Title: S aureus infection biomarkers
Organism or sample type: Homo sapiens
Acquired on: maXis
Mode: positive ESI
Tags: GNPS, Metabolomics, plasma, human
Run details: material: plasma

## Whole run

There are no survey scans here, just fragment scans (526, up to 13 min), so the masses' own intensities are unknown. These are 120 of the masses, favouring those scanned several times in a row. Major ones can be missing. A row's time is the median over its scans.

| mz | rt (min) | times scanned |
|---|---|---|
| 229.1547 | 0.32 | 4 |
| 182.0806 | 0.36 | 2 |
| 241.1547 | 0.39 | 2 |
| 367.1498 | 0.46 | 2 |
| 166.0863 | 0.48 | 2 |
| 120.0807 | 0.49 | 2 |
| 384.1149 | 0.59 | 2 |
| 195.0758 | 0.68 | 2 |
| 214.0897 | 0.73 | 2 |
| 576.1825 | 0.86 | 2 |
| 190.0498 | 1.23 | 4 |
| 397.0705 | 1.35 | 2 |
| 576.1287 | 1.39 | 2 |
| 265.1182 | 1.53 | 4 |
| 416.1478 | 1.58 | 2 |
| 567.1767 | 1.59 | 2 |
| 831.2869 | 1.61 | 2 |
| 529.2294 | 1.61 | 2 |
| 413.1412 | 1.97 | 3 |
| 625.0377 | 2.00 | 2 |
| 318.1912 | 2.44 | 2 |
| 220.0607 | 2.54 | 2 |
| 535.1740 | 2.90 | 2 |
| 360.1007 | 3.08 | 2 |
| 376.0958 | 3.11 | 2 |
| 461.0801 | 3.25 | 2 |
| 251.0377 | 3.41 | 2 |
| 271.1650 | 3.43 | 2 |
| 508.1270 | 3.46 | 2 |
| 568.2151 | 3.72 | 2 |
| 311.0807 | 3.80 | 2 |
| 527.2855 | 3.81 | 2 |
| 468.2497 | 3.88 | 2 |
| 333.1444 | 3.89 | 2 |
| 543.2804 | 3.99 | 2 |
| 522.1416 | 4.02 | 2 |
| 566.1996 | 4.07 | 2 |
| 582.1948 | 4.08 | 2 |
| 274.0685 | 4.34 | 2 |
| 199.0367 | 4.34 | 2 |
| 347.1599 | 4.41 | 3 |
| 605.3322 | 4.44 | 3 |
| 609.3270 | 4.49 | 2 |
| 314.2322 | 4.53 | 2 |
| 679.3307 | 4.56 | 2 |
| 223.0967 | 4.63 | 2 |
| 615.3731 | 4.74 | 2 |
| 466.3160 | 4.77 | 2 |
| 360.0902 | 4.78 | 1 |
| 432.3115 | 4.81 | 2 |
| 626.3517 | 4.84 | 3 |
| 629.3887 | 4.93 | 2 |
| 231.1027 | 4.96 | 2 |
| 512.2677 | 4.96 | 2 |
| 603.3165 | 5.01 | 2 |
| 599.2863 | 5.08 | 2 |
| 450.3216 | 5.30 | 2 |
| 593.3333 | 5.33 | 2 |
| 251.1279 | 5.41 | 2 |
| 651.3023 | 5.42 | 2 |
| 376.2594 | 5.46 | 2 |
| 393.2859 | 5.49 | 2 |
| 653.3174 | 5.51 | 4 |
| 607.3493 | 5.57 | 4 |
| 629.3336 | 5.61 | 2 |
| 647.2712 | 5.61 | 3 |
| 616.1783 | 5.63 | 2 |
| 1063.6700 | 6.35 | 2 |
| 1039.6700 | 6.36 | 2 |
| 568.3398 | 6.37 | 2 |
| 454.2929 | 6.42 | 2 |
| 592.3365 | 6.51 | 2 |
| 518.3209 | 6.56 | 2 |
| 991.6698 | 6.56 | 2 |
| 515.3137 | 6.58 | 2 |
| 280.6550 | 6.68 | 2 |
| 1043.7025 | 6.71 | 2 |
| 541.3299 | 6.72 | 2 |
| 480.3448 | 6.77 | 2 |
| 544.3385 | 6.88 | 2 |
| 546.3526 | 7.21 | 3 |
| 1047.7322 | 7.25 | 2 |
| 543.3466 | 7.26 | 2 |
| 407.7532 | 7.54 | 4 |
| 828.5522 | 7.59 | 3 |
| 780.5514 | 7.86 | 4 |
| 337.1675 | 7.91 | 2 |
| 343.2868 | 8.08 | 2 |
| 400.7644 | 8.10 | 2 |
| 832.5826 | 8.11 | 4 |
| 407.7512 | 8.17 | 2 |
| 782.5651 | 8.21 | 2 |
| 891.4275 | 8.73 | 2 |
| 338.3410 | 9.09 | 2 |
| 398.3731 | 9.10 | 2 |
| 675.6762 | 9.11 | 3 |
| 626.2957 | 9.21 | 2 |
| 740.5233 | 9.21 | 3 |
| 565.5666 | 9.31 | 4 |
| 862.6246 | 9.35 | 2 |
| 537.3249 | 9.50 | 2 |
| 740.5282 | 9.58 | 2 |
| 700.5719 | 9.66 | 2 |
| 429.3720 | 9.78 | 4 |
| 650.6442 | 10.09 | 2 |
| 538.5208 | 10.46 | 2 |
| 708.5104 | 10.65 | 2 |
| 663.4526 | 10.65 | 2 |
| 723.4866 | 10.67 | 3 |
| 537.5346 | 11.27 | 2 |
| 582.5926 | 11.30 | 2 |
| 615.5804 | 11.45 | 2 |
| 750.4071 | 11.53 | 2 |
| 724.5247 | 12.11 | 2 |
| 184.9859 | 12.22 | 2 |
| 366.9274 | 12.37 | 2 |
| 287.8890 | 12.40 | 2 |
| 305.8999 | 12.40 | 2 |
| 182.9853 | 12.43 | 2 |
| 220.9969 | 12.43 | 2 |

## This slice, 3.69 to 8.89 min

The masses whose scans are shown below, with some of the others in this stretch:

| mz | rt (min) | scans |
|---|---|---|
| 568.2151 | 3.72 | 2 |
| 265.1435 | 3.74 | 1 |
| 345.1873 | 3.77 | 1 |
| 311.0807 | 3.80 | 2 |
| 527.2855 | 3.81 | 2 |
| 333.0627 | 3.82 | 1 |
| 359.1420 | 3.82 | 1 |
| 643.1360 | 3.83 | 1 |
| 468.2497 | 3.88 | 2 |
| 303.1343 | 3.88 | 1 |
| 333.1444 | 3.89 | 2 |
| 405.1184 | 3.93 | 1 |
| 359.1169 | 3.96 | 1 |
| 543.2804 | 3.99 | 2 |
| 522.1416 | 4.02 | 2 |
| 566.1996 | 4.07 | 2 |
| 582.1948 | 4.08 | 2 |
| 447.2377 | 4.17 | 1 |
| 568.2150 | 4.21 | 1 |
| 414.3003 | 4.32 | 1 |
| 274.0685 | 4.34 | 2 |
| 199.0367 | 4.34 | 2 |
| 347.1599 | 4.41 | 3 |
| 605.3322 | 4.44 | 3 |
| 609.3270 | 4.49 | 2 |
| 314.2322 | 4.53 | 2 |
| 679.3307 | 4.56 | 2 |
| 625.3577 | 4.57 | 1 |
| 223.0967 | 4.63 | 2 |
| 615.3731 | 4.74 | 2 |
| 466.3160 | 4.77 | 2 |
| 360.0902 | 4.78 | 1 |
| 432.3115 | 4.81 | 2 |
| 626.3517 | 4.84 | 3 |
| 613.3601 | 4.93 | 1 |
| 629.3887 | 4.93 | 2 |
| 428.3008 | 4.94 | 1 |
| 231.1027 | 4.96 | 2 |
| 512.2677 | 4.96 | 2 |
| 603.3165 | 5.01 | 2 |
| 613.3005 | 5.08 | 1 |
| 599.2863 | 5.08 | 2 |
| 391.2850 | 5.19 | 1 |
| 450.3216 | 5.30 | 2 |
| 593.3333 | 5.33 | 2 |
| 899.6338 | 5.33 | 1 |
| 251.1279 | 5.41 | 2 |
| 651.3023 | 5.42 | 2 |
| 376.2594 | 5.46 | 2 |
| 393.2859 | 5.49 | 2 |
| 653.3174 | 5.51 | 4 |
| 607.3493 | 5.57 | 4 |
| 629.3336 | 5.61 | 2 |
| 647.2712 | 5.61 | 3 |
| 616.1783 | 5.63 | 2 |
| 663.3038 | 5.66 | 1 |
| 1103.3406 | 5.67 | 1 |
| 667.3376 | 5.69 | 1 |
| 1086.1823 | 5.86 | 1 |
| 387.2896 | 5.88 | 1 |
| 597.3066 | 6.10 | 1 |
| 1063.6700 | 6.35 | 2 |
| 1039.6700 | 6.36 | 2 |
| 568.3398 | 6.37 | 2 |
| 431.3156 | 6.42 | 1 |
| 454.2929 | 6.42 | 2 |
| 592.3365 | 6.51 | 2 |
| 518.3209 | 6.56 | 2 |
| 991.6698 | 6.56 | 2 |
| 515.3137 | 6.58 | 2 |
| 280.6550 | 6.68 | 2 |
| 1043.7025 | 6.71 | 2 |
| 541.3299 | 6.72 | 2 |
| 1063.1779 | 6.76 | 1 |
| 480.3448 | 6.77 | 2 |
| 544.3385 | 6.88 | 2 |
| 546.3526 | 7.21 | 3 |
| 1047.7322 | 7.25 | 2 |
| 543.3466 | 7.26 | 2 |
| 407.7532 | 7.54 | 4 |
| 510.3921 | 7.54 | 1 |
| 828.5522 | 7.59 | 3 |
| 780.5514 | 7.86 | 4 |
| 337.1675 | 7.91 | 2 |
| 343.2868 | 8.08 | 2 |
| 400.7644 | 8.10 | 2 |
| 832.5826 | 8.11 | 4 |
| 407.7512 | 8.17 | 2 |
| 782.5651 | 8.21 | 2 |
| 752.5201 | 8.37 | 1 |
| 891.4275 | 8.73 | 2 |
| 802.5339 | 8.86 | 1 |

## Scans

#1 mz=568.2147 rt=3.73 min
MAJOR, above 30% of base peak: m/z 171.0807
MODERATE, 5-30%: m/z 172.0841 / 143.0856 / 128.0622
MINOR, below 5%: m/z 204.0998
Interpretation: The ion is C28H33F3NO8+. Estimated probability 0.99.
Peak assignments: m/z 204.0998 C10H13F3N+; m/z 143.0856 C11H11+

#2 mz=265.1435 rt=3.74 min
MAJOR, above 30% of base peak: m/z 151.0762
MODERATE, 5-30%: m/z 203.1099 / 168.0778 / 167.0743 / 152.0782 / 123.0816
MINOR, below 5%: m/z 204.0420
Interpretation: Fragments with one fitting formula: 151.0762 C9H11O2+. Formula candidates: C15H21O4+ 0.67. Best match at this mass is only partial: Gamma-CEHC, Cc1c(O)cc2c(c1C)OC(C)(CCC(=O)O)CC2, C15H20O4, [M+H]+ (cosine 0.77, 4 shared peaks).

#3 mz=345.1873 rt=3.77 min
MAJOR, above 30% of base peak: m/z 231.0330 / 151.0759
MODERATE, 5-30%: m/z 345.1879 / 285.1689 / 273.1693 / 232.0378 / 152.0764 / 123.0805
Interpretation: C15H30NaO7+; most likely C15H30O7 as [M+Na]+. No structure assigned. A better scan would help confirm this. Estimated probability 0.89.
Peak assignments: m/z 345.1879 precursor; m/z 273.1693 C14H25O5+; m/z 151.0759 C9H11O2+; m/z 123.0805 C8H11O+
Ranked candidates for C15H30O7 [M+Na]+: CC(O)COC(C)COC(C)COC(C)COCCC(=O)O 0.18; CC(O)COC(C)COC(C)COC(C)COC(C)C(=O)O (in silico) 0.10; CCCCOCCOCCOCCOCCOCCC(=O)O 0.06; none of these 0.66

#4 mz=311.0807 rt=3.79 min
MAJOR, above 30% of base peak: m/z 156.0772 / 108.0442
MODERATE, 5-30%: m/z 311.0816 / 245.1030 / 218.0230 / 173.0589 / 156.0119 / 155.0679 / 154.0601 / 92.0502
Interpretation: Likely Sulfadimethoxine, COc1cc(NS(=O)(=O)c2ccc(N)cc2)nc(OC)n1 (C12H14N4O4S, [M+H]+). Estimated probability 0.79.
Peak assignments: m/z 311.0816 precursor; m/z 245.1030 C12H13N4O2+ (H2O2S lost); m/z 218.0230 C6H8N3O4S+ from *S(=O)(=O)Nc1cc(OC)nc(OC)n1; m/z 156.0772 C6H10N3O2+ from *Nc1cc(OC)nc(OC)n1; m/z 156.0119 C6H6NO2S+ from *S(=O)(=O)c1ccc(N)cc1; m/z 108.0442 C6H6NO+; m/z 92.0502 C6H6N+ from *c1ccc(N)cc1
Ranked candidates for C12H14N4O4S [M+H]+: Sulfadimethoxine, COc1cc(NS(=O)(=O)c2ccc(N)cc2)nc(OC)n1 0.79; sulphamoprine, COc1cc(OC)nc(NS(=O)(=O)c2ccc(N)cc2)n1 0.09; Sulfadoxine, COc1ncnc(NS(=O)(=O)c2ccc(N)cc2)c1OC 0.05; none of these 0.07

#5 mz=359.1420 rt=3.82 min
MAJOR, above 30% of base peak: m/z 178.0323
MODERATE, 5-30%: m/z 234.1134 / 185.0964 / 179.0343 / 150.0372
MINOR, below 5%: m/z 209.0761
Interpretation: C19H23N2O3S+; most likely C19H22N2O3S as [M+H]+. No structure assigned. Estimated probability 0.94.
Peak assignments: m/z 234.1134 C13H16NO3+ (C6H7NS lost); m/z 185.0964 C13H13O+ (C6H10N2O2S lost); m/z 178.0323 C9H8NOS+ (C10H15NO2 lost); m/z 150.0372 C8H8NS+
Ranked candidates for C19H22N2O3S [M+H]+: Deacetyl-O-demethyldiltiazem, CN(C)CCN1C(=O)C(O)C(c2ccc(O)cc2)Sc2ccccc21 0.50; CNCCN1C(=O)C(O)C(c2ccc(OC)cc2)Sc2ccccc21 0.10; none of these 0.40

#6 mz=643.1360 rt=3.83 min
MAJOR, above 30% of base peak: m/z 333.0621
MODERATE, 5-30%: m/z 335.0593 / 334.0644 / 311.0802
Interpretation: Appears at about the same time as scan 4, and the two masses fit one molecule, C12H14N4O4S, as [M+H]+ there and [2M+Na]+ here. The ion is then C24H28N8NaO8S2+.

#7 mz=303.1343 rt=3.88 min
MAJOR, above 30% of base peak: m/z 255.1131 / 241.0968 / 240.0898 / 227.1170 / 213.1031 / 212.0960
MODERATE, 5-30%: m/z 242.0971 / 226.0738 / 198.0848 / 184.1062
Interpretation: Ion formula probably C16H19N2O4+. Estimated probability 0.61.
Peak assignments: m/z 255.1131 C15H15N2O2+ (CH4O2 lost); m/z 241.0968 C14H13N2O2+ (C2H6O2 lost); m/z 240.0898 C14H12N2O2+•; m/z 227.1170 C14H15N2O+ (C2H4O3 lost); m/z 226.0738 C13H10N2O2+•; m/z 213.1031 C13H13N2O+ (C3H6O3 lost)

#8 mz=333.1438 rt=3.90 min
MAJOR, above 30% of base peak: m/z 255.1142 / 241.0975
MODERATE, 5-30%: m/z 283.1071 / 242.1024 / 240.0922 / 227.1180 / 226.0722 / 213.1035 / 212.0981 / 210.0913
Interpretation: C17H21N2O5+; most likely C17H20N2O5 as [M+H]+. No structure assigned. Estimated probability 0.92.
Peak assignments: m/z 283.1071 C16H15N2O3+; m/z 255.1142 C15H15N2O2+ (C2H6O3 lost); m/z 241.0975 C14H13N2O2+ (C3H8O3 lost); m/z 227.1180 C14H15N2O+ (C3H6O4 lost); m/z 226.0722 C10H12NO5+ (C7H9N lost); m/z 210.0913 C14H12NO+ (C3H9NO4 lost)

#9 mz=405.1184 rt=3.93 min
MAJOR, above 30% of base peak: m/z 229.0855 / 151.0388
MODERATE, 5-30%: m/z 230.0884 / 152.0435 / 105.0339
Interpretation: C20H21O9+; most likely C20H20O9 as [M+H]+. No structure assigned. Estimated probability 0.99.
Peak assignments: m/z 229.0855 C14H13O3+ (C6H8O6 lost); m/z 151.0388 C8H7O3+; m/z 105.0339 C7H5O+
Ranked candidates for C20H20O9 [M+H]+: COc1ccc(C(=O)c2ccccc2)c(OC2OC(C(=O)O)C(O)C(O)C2O)c1 (in silico) 0.20; none of these 0.80

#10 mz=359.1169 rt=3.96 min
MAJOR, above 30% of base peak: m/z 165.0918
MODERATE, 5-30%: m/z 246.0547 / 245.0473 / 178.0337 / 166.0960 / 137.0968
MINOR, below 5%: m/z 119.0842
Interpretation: Tentatively Cc1c(C)c2c(c(C)c1OS(=O)(=O)O)CCC(C)(CCC(=O)O)O2 (C16H22O7S, [M+H]+). Estimated probability 0.58.
Peak assignments: m/z 246.0547 C10H14O5S+•; m/z 245.0473 C10H13O5S+ (C6H10O2 lost); m/z 165.0918 C10H13O2+ (C6H10O5S lost); m/z 137.0968 C9H13O+
Ranked candidates for C16H22O7S [M+H]+: Cc1c(C)c2c(c(C)c1OS(=O)(=O)O)CCC(C)(CCC(=O)O)O2 0.58; Cc1c(C)c(OS(=O)(=O)O)c(C)c(CCC2(C)CCC(=O)O2)c1O 0.08; none of these 0.34

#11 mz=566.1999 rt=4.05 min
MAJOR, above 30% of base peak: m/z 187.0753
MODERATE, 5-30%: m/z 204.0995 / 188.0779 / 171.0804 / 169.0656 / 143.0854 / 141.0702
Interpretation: Fragments with one fitting formula: 143.0854 C11H11+, 141.0702 C11H9+. Formula: undetermined. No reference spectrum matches.

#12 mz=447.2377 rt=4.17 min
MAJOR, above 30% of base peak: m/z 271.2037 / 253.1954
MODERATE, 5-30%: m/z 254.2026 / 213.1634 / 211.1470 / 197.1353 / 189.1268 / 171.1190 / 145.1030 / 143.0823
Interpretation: The ion is C25H35O7+.

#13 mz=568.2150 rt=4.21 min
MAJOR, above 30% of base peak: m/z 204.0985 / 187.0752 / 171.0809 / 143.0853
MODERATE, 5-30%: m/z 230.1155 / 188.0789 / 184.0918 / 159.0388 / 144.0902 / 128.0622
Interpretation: [M+H]+ of C28H32F3NO8; probably CC(NCCCc1cccc(C(F)(F)F)c1)C1=CC(O)C(OC2OC(C(=O)O)C(O)C(O)C2O)c2ccccc21 or a near isomer. Estimated probability 0.74. Likely class: Organooxygen compounds.
Peak assignments: m/z 230.1155 C12H15F3N+; m/z 187.0752 C12H11O2+; m/z 143.0853 C11H11+; m/z 128.0622 C10H8+•

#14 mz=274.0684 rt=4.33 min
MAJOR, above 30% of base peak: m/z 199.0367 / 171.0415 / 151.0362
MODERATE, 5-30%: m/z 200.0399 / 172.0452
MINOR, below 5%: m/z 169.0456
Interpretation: The ion is C12H11F3NO3+. Estimated probability 0.95.
Peak assignments: m/z 199.0367 C10H6F3O+ (C2H5NO2 lost); m/z 171.0415 C9H6F3+ (C3H5NO3 lost); m/z 169.0456 C9H7F2O+ (C3H4FNO2 lost)

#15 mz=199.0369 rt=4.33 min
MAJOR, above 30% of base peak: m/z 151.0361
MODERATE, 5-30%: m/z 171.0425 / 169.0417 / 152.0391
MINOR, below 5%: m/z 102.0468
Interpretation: Mass differences fit CO to 171.0425. Formula candidates: C10H6F3O+ 0.17. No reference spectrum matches.

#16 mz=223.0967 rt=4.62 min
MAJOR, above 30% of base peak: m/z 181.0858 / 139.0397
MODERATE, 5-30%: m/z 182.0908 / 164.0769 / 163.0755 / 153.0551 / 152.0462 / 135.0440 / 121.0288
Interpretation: The ion is C12H15O4+. Estimated probability 1.00.
Peak assignments: m/z 181.0858 C10H13O3+ (C2H2O lost); m/z 163.0755 C10H11O2+ (C2H4O2 lost); m/z 153.0551 C8H9O3+ (C4H6O lost); m/z 152.0462 C8H8O3+•; m/z 139.0397 C7H7O3+ (C5H8O lost); m/z 135.0440 C8H7O2+ (C4H8O2 lost); m/z 121.0288 C7H5O2+ (C5H10O2 lost)

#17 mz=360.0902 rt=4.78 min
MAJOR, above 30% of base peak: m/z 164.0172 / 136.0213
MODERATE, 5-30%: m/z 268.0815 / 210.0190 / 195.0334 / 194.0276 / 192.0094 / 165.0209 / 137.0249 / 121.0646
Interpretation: Tentatively COc1ccc(C2Sc3ccccc3N(CC(=O)O)C(=O)C2O)cc1 (C18H17NO5S, [M+H]+). Estimated probability 0.63. Likely class: Benzothiazepines.
Peak assignments: m/z 194.0276 C9H8NO2S+ (C9H10O3 lost); m/z 164.0172 C8H6NOS+ (C10H12O4 lost); m/z 136.0213 C7H6NS+; m/z 121.0646 C8H9O+
Ranked candidates for C18H17NO5S [M+H]+: COc1ccc(C2Sc3ccccc3N(CC(=O)O)C(=O)C2O)cc1 0.63; none of these 0.37

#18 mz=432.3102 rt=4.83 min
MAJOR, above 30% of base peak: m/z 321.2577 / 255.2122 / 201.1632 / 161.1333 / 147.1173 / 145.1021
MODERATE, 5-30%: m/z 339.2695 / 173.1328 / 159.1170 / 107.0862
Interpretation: The ion is C26H42NO4+. Estimated probability 1.00.
Peak assignments: m/z 339.2695 C24H35O+ (C2H7NO3 lost); m/z 321.2577 C24H33+; m/z 255.2122 C19H27+ (C7H15NO4 lost); m/z 201.1632 C15H21+; m/z 173.1328 C13H17+; m/z 161.1333 C12H17+; m/z 159.1170 C12H15+; m/z 147.1173 C11H15+; m/z 145.1021 C11H13+; m/z 107.0862 C8H11+

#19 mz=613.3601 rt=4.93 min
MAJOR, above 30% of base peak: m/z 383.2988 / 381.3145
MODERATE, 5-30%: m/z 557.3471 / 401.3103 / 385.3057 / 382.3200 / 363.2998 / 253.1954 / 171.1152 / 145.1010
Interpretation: Fragments with one fitting formula: 145.1010 C11H13+. Formula: undetermined. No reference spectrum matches.

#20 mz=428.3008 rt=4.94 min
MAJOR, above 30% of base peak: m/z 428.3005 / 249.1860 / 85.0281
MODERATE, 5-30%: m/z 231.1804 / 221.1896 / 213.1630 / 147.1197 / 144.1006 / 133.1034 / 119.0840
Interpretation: acylcarnitine; CAR 16:2;O2; C23H41NO6; [M+H]+.
Peak assignments: m/z 428.3005 precursor; m/z 249.1860 C16H25O2+ (C7H17NO4 lost); m/z 221.1896 C15H25O+; m/z 213.1630 C16H21+; m/z 85.0281 C4H5O2+

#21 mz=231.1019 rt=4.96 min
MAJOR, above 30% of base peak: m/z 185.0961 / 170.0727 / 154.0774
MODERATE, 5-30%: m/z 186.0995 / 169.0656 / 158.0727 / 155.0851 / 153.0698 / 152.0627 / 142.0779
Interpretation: C14H15O3+; most likely C14H14O3 as [M+H]+. No structure assigned. Estimated probability 0.97.
Peak assignments: m/z 185.0961 C13H13O+ (CH2O2 lost); m/z 170.0727 C12H10O+•; m/z 169.0656 C12H9O+ (C2H6O2 lost); m/z 158.0727 C11H10O+•; m/z 155.0851 C12H11+ (C2H4O3 lost); m/z 154.0774 C12H10+•; m/z 153.0698 C12H9+ (C2H6O3 lost); m/z 152.0627 C12H8+•; m/z 142.0779 C11H10+•

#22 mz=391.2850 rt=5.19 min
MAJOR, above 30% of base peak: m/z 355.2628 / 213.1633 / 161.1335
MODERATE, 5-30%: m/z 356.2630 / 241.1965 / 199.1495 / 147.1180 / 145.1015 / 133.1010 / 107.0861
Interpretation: cholic acid, C24H40O5, [M+H-H2O]+, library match (level 2). SMILES CC(CCC(=O)O)C1CCC2C3C(O)CC4CC(O)CCC4(C)C3CC(O)C12C Ambiguous: Cygnocholic acid (CC(CCC(=O)O)C1CC(O)C2C3C(O)CC4CC(O)CCC4(C)C3CCC12C) fits too.
Peak assignments: m/z 355.2628 C24H35O2+ (2 H2O lost); m/z 241.1965 C18H25+ (C6H14O4 lost); m/z 213.1633 C16H21+ (C8H18O4 lost); m/z 161.1335 C12H17+; m/z 145.1015 C11H13+; m/z 133.1010 C10H13+; m/z 107.0861 C8H11+

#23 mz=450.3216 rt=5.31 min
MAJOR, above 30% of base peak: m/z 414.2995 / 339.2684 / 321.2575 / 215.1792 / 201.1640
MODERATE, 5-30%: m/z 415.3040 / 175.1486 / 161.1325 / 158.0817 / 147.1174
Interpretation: The ion is C26H44NO5+. Possibly formed in the source. Estimated probability 1.00.
Peak assignments: m/z 414.2995 C26H40NO3+ (2 H2O lost); m/z 339.2684 C24H35O+; m/z 321.2575 C24H33+; m/z 215.1792 C16H23+; m/z 201.1640 C15H21+; m/z 175.1486 C13H19+; m/z 161.1325 C12H17+; m/z 158.0817 C7H12NO3+; m/z 147.1174 C11H15+

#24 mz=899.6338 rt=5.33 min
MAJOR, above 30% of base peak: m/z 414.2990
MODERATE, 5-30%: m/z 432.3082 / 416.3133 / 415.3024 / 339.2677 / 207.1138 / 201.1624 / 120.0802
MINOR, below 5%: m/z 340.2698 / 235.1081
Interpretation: The ion is C52H87N2O10+. Estimated probability 1.00.
Peak assignments: m/z 414.2990 C26H40NO3+; m/z 339.2677 C24H35O+; m/z 235.1081 C12H15N2O3+; m/z 207.1138 C11H15N2O2+; m/z 120.0802 C8H10N+

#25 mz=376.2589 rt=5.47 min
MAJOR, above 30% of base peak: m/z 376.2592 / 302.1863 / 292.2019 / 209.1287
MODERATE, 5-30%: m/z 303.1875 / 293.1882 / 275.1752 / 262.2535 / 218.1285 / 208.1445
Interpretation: The ion is C21H34N3O3+. Estimated probability 0.94.
Peak assignments: m/z 376.2592 precursor; m/z 302.1863 C17H24N3O2+ (C4H10O lost); m/z 293.1882 C19H23N3+•; m/z 292.2019 C16H26N3O2+ (C5H8O lost); m/z 275.1752 C16H23N2O2+ (C5H11NO lost); m/z 262.2535 C18H32N+ (C3H2N2O3 lost); m/z 218.1285 C12H16N3O+ (C9H18O2 lost); m/z 209.1287 C11H17N2O2+ (C10H17NO lost); m/z 208.1445 C11H18N3O+ (C10H16O2 lost)

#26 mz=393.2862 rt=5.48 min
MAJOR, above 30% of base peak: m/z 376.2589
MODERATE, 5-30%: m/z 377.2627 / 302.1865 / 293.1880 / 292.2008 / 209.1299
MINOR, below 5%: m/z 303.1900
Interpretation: Tentatively CC(C)(C)C(=O)Nc1cc(NC(=O)C(C)(C)C)cc(NC(=O)C(C)(C)C)c1 (C21H33N3O3, [M+NH4]+). Estimated probability 0.67.
Peak assignments: m/z 376.2589 C21H34N3O3+ (NH3 lost); m/z 302.1865 C19H26O3+•; m/z 292.2008 C16H26N3O2+ (C5H11NO lost)
Ranked candidates for C21H33N3O3 [M+NH4]+: CC(C)(C)C(=O)Nc1cc(NC(=O)C(C)(C)C)cc(NC(=O)C(C)(C)C)c1 0.67; N-[3,5-bis(2-methylbutanoylamino)phenyl]-2-methylbutanamide, CCC(C)C(=O)Nc1cc(NC(=O)C(C)CC)cc(NC(=O)C(C)CC)c1 0.05; none of these 0.28

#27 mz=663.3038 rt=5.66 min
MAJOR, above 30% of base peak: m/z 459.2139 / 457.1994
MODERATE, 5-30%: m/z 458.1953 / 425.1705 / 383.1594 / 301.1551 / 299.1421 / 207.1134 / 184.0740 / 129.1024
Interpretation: Fragments with one fitting formula: 129.1024 C6H13N2O+. Formula: undetermined. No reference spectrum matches.

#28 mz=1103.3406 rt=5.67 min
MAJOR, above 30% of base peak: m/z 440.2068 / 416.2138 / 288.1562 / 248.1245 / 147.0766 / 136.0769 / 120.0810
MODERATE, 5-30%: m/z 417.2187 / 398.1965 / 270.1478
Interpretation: Fragments with one fitting formula: 147.0766 C5H11N2O3+, 120.0810 C8H10N+. Commonly read as 120.0810 (phenylalanine immonium), though other structures fit. Formula: undetermined. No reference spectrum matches.

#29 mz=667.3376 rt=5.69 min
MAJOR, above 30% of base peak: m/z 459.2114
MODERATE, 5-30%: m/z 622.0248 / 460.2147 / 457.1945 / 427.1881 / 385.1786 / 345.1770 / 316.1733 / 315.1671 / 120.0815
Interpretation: Fragments with one fitting formula: 120.0815 C8H10N+. Commonly read as 120.0815 (phenylalanine immonium), though other structures fit. Formula: undetermined. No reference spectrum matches.

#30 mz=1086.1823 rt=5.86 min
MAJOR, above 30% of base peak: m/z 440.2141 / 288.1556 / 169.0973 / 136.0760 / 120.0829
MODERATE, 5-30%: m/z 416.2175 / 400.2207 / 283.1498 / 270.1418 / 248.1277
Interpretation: Fragments with one fitting formula: 169.0973 C8H13N2O2+, 136.0760 C8H10NO+. Commonly read as 136.0760 (tyrosine immonium), though other structures fit. Formula: undetermined. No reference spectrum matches.

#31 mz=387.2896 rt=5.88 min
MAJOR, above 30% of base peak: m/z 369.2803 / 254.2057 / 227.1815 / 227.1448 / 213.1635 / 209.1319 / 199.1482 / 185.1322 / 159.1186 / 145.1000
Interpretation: The ion is C25H39O3+. A better scan would help confirm this.

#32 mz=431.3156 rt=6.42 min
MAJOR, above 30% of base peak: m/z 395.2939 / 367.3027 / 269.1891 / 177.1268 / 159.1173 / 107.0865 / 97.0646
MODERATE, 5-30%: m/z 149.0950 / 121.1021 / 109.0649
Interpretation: [M+H]+ of C27H42O4: CC(CCCC(C)C1CCC2C3C(O)CC4=CC(=O)CCC4(C)C3CCC12C)C(=O)O. Estimated probability 0.91.
Peak assignments: m/z 395.2939 C27H39O2+ (2 H2O lost); m/z 269.1891 C19H25O+ (C8H18O3 lost); m/z 177.1268 C12H17O+; m/z 159.1173 C12H15+; m/z 121.1021 C9H13+; m/z 109.0649 C7H9O+; m/z 107.0865 C8H11+; m/z 97.0646 C6H9O+
Ranked candidates for C27H42O4 [M+H]+: CC(CCCC(C)C1CCC2C3C(O)CC4=CC(=O)CCC4(C)C3CCC12C)C(=O)O 0.91; none of these 0.09

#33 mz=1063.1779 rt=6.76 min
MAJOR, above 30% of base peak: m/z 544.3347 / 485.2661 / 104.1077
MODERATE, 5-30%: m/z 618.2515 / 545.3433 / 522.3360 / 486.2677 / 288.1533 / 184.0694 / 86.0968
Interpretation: Fragments with one fitting formula: 104.1077 C5H14NO+, 86.0968 C5H12N+. Commonly read as 104.1077 (choline), though other structures fit. Formula: undetermined. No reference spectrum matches.

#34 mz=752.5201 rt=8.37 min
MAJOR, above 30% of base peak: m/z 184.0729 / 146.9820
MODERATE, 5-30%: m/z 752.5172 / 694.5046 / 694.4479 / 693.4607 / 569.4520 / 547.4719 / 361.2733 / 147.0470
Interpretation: C42H75NO8P+; most likely C42H74NO8P as [M+H]+. No structure assigned. Estimated probability 0.80.
Peak assignments: m/z 752.5172 precursor; m/z 694.4479 C38H65NO8P+ (C4H10 lost); m/z 569.4520 C30H66O7P+ (C12H9NO lost); m/z 547.4719 C35H63O4+; m/z 361.2733 C23H37O3+; m/z 184.0729 C5H15NO4P+

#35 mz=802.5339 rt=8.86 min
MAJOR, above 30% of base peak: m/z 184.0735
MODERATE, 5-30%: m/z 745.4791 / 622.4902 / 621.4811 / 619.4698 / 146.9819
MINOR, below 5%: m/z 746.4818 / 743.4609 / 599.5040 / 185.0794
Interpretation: The ion is C44H78NNaO8P+. Estimated probability 0.94.
Peak assignments: m/z 745.4791 C41H71NaO8P+ (C3H7N lost); m/z 743.4609 C41H69NaO8P+ (C3H9N lost); m/z 146.9819 C2H5NaO4P+

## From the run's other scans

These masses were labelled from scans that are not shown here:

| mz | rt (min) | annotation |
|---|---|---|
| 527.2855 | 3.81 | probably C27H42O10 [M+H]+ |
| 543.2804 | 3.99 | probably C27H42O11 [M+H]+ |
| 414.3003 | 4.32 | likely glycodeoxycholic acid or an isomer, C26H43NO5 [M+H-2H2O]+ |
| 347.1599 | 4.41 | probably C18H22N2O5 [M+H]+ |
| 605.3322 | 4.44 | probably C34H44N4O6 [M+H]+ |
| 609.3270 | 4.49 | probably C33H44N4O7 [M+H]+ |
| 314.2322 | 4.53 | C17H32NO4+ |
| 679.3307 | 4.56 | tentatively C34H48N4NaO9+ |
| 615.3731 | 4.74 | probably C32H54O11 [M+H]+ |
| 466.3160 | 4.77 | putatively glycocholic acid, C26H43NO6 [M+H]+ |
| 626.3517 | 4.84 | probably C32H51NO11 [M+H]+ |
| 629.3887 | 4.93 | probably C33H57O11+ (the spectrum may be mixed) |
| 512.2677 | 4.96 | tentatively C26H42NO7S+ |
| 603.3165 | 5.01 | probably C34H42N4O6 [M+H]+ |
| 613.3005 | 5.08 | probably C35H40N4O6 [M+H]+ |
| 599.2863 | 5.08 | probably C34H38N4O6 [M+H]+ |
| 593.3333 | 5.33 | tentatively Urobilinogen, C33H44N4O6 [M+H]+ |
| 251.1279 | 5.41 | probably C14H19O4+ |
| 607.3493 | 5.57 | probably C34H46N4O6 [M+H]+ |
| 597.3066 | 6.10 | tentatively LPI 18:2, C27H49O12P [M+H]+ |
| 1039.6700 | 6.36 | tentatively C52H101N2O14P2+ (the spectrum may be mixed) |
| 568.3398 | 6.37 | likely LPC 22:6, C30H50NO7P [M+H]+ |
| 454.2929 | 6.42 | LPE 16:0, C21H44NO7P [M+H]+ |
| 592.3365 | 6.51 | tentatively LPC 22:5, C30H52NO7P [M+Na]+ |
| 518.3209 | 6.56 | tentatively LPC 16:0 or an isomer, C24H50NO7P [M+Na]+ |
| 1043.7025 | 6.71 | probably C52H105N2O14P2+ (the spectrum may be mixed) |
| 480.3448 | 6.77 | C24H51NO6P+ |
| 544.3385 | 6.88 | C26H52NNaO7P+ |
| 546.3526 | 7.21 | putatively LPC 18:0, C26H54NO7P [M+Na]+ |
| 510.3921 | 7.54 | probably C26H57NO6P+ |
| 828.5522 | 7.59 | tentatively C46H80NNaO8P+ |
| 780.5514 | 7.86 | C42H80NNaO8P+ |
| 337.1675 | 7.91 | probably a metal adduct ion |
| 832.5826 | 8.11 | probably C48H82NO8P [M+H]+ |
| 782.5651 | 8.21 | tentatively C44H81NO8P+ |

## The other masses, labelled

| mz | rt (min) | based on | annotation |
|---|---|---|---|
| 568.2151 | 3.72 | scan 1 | C28H33F3NO8+ |
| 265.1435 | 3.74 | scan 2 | unlabelled |
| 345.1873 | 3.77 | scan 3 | probably C15H30O7 [M+Na]+ |
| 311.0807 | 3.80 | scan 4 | likely Sulfadimethoxine, C12H14N4O4S [M+H]+, often an added standard |
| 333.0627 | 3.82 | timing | probably [M+Na]+ of the molecule that gives 311.0807 (likely Sulfadimethoxine), often an added standard |
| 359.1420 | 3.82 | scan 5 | probably C19H22N2O3S [M+H]+ |
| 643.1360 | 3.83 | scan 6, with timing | probably [2M+Na]+ of the molecule that gives 311.0807 (likely Sulfadimethoxine), often an added standard |
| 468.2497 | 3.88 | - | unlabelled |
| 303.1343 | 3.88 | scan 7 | tentatively C16H19N2O4+ |
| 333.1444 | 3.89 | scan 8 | probably C17H20N2O5 [M+H]+ |
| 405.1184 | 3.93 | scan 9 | probably C20H20O9 [M+H]+ |
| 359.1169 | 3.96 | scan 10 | tentatively Cc1c(C)c2c(c(C)c1OS(=O)(=O)O)CCC(C)(CCC(=O)O)O2, C16H22O7S [M+H]+ |
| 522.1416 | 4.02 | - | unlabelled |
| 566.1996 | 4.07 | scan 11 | unlabelled |
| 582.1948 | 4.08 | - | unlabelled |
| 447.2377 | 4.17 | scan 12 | probably C25H35O7+ |
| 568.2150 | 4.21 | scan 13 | likely CC(NCCCc1cccc(C(F)(F)F)c1)C1=CC(O)C(OC2OC(C(=O)O)C(O)C(O)C2O)c2ccccc21 or an isomer, C28H32F3NO8 [M+H]+ |
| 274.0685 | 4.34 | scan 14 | C12H11F3NO3+ |
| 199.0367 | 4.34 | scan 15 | unlabelled |
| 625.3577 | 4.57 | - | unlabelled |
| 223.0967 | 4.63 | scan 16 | C12H15O4+ |
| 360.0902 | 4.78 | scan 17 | tentatively COc1ccc(C2Sc3ccccc3N(CC(=O)O)C(=O)C2O)cc1, C18H17NO5S [M+H]+ |
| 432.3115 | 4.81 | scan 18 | C26H42NO4+ |
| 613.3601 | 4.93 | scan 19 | unlabelled |
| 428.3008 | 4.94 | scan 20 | CAR 16:2;O2, C23H41NO6 [M+H]+ |
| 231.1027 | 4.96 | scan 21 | probably C14H14O3 [M+H]+ |
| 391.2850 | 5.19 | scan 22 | putatively cholic acid or an isomer, C24H40O5 [M+H-H2O]+ |
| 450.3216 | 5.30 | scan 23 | C26H44NO5+ |
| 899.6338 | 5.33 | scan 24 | C52H87N2O10+ |
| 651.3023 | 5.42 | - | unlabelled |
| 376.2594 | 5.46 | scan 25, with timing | probably [M+H]+ of the molecule that gives 393.2859 (C21H33N3O3), usually a lab contaminant |
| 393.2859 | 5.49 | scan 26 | tentatively CC(C)(C)C(=O)Nc1cc(NC(=O)C(C)(C)C)cc(NC(=O)C(C)(C)C)c1, C21H33N3O3 [M+NH4]+, usually a lab contaminant |
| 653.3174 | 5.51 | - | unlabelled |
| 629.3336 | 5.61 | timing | probably [M+Na]+ of the molecule that gives 607.3493 (C34H46N4O6) |
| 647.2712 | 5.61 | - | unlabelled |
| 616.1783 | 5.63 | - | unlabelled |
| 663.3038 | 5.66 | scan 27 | unlabelled |
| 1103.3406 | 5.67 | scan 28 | unlabelled |
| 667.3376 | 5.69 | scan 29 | unlabelled |
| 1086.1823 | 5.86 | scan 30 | unlabelled |
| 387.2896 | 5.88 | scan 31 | probably C25H39O3+ |
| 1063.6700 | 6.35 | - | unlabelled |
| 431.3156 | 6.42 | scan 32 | CC(CCCC(C)C1CCC2C3C(O)CC4=CC(=O)CCC4(C)C3CCC12C)C(=O)O, C27H42O4 [M+H]+ |
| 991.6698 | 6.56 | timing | probably [2M+H]+ of the molecule that gives 518.3209 (tentatively LPC 16:0 or an isomer) |
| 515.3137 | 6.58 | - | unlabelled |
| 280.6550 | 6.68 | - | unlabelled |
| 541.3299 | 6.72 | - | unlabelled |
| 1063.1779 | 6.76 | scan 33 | unlabelled |
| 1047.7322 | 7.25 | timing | probably [2M+H]+ of the molecule that gives 546.3526 (putatively LPC 18:0) |
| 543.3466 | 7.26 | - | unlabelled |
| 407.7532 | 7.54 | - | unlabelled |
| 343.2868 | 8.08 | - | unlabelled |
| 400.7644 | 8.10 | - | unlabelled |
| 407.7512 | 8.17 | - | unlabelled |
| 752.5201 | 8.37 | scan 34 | probably C42H74NO8P [M+H]+ |
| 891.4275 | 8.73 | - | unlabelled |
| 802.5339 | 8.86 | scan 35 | C44H78NNaO8P+ |

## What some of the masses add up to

- At 3.80 min, 3 masses probably come from one molecule, likely Sulfadimethoxine (C12H14N4O4S), often an added standard: 311.0807 [M+H]+, 333.0627 [M+Na]+ and 643.1360 [2M+Na]+.
- At 5.49 min, 2 masses probably come from one molecule, tentatively CC(C)(C)C(=O)Nc1cc(NC(=O)C(C)(C)C)cc(NC(=O)C(C)(C)C)c1 (C21H33N3O3), usually a lab contaminant: 393.2859 [M+NH4]+ and 376.2594 [M+H]+.
- At 5.57 min, 2 masses probably come from one molecule, C34H46N4O6: 607.3493 [M+H]+ and 629.3336 [M+Na]+.
- At 6.56 min, 2 masses probably come from one molecule, tentatively LPC 16:0 or an isomer (C24H50NO7P): 518.3209 [M+Na]+ and 991.6698 [2M+H]+.
- At 7.21 min, 2 masses probably come from one molecule, putatively LPC 18:0 (C26H54NO7P): 546.3526 [M+Na]+ and 1047.7322 [2M+H]+.